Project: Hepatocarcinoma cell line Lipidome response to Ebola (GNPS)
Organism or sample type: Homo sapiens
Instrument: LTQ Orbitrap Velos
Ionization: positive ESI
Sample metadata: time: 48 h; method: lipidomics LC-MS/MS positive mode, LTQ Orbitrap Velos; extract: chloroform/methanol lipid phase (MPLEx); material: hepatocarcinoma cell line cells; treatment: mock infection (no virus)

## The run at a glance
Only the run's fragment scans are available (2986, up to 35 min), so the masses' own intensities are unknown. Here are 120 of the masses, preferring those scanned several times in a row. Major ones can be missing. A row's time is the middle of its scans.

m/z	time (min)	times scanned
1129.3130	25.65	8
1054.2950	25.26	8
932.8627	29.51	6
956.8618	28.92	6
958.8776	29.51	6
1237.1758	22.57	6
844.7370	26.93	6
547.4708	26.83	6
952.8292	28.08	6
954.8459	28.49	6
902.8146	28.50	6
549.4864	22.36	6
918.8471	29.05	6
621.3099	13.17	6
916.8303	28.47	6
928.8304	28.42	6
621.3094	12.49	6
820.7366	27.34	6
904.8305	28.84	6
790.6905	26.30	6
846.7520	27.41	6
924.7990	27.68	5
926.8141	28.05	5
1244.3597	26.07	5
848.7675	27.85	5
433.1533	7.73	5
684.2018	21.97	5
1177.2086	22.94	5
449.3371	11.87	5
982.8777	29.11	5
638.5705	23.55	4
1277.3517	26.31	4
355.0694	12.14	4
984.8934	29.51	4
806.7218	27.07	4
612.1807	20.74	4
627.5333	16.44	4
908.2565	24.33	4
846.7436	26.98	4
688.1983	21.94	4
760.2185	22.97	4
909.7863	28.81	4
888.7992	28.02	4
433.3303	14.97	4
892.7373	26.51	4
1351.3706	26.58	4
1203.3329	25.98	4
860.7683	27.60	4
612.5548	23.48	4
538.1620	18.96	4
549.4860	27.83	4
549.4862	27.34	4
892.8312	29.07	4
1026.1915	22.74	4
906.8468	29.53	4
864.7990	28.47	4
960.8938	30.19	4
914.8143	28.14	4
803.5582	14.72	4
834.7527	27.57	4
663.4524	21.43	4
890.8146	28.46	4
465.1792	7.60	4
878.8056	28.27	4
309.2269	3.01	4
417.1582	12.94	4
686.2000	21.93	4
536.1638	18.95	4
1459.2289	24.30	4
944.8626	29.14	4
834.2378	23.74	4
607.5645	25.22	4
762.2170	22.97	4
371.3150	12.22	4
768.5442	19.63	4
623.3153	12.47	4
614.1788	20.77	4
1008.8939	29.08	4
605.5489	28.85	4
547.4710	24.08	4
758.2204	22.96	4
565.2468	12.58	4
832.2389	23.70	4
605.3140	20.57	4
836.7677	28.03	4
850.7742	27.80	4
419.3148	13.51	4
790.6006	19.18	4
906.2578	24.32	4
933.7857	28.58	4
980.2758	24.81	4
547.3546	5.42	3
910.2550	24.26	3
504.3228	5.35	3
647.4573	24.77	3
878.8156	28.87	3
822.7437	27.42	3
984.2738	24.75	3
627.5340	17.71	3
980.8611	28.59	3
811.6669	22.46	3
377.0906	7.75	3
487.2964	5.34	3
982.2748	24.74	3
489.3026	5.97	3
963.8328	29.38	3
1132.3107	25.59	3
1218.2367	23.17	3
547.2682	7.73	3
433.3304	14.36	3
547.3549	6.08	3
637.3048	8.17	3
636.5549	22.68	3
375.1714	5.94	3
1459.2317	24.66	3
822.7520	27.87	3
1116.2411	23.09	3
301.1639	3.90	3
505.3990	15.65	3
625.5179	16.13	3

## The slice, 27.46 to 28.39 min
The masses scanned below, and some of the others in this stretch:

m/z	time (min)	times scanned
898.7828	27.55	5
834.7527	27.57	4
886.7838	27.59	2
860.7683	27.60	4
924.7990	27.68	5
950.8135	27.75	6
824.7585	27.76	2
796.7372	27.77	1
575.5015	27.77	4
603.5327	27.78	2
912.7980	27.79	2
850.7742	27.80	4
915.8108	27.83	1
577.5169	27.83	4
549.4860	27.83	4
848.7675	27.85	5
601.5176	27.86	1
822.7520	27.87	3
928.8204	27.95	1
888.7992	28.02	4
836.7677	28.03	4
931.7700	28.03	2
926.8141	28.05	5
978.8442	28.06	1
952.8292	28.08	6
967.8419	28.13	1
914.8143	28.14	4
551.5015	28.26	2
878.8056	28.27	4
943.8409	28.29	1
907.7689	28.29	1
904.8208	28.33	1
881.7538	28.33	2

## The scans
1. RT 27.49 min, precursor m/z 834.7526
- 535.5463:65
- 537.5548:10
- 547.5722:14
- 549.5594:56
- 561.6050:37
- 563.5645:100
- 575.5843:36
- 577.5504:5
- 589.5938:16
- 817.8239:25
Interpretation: Tentative composition C52H100NO6+.
Assigned peaks: 589.5938 C40H77O2+; 549.5594 C37H73O2+; 535.5463 C36H71O2+

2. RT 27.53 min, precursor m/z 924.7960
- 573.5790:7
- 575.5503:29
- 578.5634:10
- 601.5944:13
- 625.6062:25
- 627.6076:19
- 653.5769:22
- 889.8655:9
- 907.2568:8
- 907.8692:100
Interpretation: Tentative composition C59H106NO6+. This scan alone may not settle the call.

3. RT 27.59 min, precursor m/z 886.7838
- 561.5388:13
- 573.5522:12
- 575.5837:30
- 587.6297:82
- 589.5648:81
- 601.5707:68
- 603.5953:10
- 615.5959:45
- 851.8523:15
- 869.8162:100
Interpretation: Ion formula C56H104NO6+; adduct and structure open. This scan alone may not settle the call.

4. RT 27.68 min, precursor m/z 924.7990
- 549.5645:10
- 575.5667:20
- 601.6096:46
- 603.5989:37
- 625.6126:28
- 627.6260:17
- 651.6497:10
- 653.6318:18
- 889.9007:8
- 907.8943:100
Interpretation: Tentative composition C59H106NO6+.

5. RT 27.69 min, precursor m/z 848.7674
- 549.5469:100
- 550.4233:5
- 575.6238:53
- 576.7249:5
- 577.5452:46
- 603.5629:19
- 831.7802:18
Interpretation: Tentative composition C53H102NO6+.

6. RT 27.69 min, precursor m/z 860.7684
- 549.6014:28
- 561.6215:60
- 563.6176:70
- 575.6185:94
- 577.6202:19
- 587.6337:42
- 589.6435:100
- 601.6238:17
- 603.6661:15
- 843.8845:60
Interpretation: Tentative composition C54H102NO6+.

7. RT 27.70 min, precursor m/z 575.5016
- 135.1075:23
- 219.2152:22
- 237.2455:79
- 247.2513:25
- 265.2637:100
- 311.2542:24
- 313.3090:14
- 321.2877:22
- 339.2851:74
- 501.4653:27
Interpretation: Tentative composition C37H67O4+. Much of the strong signal is not assigned to this ion.

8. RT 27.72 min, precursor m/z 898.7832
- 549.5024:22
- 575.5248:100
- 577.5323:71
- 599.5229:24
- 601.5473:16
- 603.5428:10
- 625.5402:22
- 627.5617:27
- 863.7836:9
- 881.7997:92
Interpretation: C57H104NO6+; most likely C57H100O6 as [M+NH4]+. No structure assigned.
Assigned peaks: 625.5402 C38H73O6+; 599.5229 C36H71O6+; 577.5323 C41H69O+; 575.5248 C34H71O6+; 549.5024 C39H65O+

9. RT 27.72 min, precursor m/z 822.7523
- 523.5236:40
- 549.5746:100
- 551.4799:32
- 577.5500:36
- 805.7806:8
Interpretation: Tentative composition C51H100NO6+. Much of the strong signal is not assigned to this ion.

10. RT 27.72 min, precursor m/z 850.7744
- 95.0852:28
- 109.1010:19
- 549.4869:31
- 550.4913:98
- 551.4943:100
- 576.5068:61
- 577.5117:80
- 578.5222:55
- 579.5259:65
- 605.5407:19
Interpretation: Ion formula C53H102NO6+; adduct and structure open. The selected precursor is its M+2 isotope peak.

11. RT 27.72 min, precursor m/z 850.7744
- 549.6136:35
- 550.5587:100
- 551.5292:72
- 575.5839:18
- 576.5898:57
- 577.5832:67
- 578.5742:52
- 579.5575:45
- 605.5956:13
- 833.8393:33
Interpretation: Tentative composition C53H102NO6+. The selected precursor is its M+2 isotope peak.

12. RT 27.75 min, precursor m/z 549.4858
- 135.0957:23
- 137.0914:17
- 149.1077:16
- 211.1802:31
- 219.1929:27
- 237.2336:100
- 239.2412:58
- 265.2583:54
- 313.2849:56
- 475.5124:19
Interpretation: Ion formula C35H65O4+; adduct and structure open. This scan alone may not settle the call. Much of the strong signal is not assigned to this ion.

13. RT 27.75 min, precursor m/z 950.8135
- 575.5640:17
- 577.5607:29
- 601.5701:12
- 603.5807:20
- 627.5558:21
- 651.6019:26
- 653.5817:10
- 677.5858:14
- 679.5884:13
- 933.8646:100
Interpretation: Tentative composition C61H108NO6+.

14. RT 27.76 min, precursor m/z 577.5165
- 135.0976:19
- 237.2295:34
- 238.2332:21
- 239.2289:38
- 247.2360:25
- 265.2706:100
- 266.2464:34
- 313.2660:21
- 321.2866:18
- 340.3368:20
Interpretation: Ion formula C37H69O4+; adduct and structure open. This scan alone may not settle the call.

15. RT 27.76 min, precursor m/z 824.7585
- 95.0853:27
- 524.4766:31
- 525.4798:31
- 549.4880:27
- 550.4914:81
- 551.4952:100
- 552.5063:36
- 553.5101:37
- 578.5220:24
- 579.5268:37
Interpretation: Tentative composition C51H100NO6+. The selected precursor is its M+2 isotope peak.

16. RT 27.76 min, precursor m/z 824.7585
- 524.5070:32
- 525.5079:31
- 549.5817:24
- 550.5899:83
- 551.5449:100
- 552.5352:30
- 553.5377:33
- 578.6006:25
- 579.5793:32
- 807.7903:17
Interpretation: Tentative composition C51H100NO6+. The selected precursor is its M+2 isotope peak.

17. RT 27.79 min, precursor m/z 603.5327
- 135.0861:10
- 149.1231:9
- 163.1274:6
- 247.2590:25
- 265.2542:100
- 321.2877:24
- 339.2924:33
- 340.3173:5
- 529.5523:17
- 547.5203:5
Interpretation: Tentative composition C39H71O4+.

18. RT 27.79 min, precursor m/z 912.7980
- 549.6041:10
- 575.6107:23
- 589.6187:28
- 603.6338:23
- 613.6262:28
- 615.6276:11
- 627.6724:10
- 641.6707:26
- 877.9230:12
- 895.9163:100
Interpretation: Tentative composition C58H106NO6+.

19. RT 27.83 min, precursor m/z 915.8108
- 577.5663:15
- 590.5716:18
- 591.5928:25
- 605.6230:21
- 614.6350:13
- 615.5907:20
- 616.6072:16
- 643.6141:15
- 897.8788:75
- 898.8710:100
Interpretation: Tentative composition C57H107N2O6+. This ion alone may not settle the call.

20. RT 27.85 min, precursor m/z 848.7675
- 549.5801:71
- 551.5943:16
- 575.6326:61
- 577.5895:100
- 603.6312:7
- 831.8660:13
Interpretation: Ion formula C53H102NO6+; adduct and structure open. This scan alone may not settle the call.

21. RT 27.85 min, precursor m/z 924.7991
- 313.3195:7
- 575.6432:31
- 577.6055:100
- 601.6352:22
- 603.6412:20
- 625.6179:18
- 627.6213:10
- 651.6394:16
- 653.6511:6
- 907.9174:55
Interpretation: Tentative composition C59H106NO6+. This scan alone may not settle the call.

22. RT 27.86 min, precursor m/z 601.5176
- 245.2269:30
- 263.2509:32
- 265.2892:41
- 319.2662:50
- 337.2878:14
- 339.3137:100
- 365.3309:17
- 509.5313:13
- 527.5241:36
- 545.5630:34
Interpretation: Tentative composition C39H69O4+. Much of the strong signal is not assigned to this ion.

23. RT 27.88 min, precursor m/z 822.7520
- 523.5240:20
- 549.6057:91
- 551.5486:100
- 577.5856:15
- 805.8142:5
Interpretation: Tentative composition C51H100NO6+. This scan alone may not settle the call.

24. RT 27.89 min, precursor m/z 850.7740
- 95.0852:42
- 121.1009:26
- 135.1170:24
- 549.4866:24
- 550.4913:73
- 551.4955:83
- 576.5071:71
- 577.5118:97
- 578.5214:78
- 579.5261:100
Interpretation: Tentative composition C53H102NO6+. The selected precursor is its M+2 isotope peak.

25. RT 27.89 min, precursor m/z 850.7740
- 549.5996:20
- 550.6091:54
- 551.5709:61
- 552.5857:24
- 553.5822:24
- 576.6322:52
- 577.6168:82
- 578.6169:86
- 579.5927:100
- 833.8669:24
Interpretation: Tentative composition C53H102NO6+. The selected precursor is its M+2 isotope peak.

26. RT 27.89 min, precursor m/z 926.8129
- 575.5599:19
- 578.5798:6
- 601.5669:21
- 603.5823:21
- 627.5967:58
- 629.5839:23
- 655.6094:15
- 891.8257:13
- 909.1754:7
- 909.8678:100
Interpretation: Ion formula C59H108NO6+; adduct and structure open. This scan alone may not settle the call.

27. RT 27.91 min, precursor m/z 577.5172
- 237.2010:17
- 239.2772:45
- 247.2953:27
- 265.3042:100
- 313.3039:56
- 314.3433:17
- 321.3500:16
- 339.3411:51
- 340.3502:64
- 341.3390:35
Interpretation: Ion formula C37H69O4+; adduct and structure open. This scan alone may not settle the call. Much of the strong signal is not assigned to this ion.

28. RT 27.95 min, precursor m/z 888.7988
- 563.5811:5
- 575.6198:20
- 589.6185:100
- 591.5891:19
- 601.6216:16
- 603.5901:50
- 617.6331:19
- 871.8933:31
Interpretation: Ion formula C56H106NO6+; adduct and structure open. This scan alone may not settle the call.

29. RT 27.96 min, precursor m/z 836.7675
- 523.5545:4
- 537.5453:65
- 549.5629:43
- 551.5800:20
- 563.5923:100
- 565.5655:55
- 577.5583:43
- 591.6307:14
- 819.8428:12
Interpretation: Ion formula C52H102NO6+; adduct and structure open. This scan alone may not settle the call.

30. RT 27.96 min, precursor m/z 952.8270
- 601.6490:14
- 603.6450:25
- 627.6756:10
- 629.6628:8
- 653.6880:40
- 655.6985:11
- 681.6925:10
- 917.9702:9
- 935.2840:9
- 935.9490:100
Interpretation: Tentative composition C61H110NO6+. This scan alone may not settle the call. Much of the strong signal is not assigned to this ion.

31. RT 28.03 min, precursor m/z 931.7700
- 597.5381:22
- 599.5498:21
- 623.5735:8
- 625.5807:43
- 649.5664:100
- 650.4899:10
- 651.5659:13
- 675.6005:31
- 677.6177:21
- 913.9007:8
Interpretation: Tentative composition C59H104NaO6+. This scan alone may not settle the call.

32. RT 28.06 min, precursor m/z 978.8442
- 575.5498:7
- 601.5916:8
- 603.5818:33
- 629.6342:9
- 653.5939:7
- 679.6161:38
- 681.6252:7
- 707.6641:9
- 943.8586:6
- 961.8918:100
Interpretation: Tentative composition C63H112NO6+. Much of the strong signal is not assigned to this ion.

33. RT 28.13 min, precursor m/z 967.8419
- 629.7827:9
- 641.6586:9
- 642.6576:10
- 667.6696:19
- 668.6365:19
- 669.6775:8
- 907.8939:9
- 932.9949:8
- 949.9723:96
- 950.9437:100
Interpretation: Tentative composition C61H111N2O6+. This ion alone may not settle the call. Much of the strong signal is not assigned to this ion.

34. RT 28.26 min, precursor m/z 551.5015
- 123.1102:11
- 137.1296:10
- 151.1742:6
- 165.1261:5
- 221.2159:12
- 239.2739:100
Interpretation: Tentative composition C35H67O4+. This scan alone may not settle the call.
Assigned peaks: 239.2739 C17H35+

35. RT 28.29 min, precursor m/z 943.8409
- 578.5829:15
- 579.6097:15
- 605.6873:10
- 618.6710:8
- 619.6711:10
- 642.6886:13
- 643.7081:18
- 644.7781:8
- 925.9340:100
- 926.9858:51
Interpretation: Tentative composition C59H111N2O6+. This ion alone may not settle the call. Much of the strong signal is not assigned to this ion.

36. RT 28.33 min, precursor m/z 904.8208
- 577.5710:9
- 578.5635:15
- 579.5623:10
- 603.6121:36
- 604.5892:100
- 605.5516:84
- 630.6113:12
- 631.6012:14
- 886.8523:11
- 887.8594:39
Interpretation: Ion formula C57H108NO6+; adduct and structure open. The selected precursor is its M+2 isotope peak.

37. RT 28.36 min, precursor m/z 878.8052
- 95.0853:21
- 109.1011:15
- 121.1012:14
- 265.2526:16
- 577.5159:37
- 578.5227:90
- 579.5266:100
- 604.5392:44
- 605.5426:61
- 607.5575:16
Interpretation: Tentative composition C55H106NO6+. The selected precursor is its M+2 isotope peak.

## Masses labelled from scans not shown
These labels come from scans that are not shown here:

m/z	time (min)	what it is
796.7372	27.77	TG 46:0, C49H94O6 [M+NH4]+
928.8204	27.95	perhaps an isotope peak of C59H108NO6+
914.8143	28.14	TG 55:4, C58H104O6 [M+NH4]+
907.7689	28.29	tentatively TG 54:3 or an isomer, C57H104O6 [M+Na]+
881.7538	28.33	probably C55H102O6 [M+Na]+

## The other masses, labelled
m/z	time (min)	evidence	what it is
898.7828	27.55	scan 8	probably C57H100O6 [M+NH4]+
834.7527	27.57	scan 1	tentatively C52H100NO6+
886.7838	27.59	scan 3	probably C56H104NO6+
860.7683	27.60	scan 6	tentatively C54H102NO6+
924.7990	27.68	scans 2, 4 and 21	tentatively C59H106NO6+
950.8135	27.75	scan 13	tentatively C61H108NO6+
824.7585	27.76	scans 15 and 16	perhaps an isotope peak of C51H100NO6+
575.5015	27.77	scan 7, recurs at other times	tentatively C37H67O4+ (the spectrum may be mixed) (perhaps background, or a peak's tail)
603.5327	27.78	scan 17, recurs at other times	tentatively C39H71O4+ (perhaps background, or a peak's tail)
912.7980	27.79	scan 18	tentatively C58H106NO6+
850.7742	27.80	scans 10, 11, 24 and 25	perhaps an isotope peak of C53H102NO6+
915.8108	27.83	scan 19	tentatively C57H107N2O6+
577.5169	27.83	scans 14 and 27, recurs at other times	probably C37H69O4+ (perhaps background, or a peak's tail)
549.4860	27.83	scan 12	probably C35H65O4+ (the spectrum may be mixed)
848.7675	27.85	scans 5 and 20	tentatively C53H102NO6+
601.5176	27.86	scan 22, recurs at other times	tentatively C39H69O4+ (the spectrum may be mixed) (perhaps background, or a peak's tail)
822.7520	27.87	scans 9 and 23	tentatively C51H100NO6+ (the spectrum may be mixed)
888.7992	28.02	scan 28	probably C56H106NO6+
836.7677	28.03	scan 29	probably C52H102NO6+
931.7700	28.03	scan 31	tentatively C59H104NaO6+
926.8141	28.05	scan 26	probably C59H108NO6+
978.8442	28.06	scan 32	tentatively C63H112NO6+ (the spectrum may be mixed)
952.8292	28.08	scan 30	tentatively C61H110NO6+ (the spectrum may be mixed)
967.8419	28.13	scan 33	tentatively C61H111N2O6+ (the spectrum may be mixed)
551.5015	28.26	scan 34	tentatively C35H67O4+
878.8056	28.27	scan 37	perhaps an isotope peak of C55H106NO6+
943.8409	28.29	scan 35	tentatively C59H111N2O6+ (the spectrum may be mixed)
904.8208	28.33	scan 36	perhaps an isotope peak of C57H108NO6+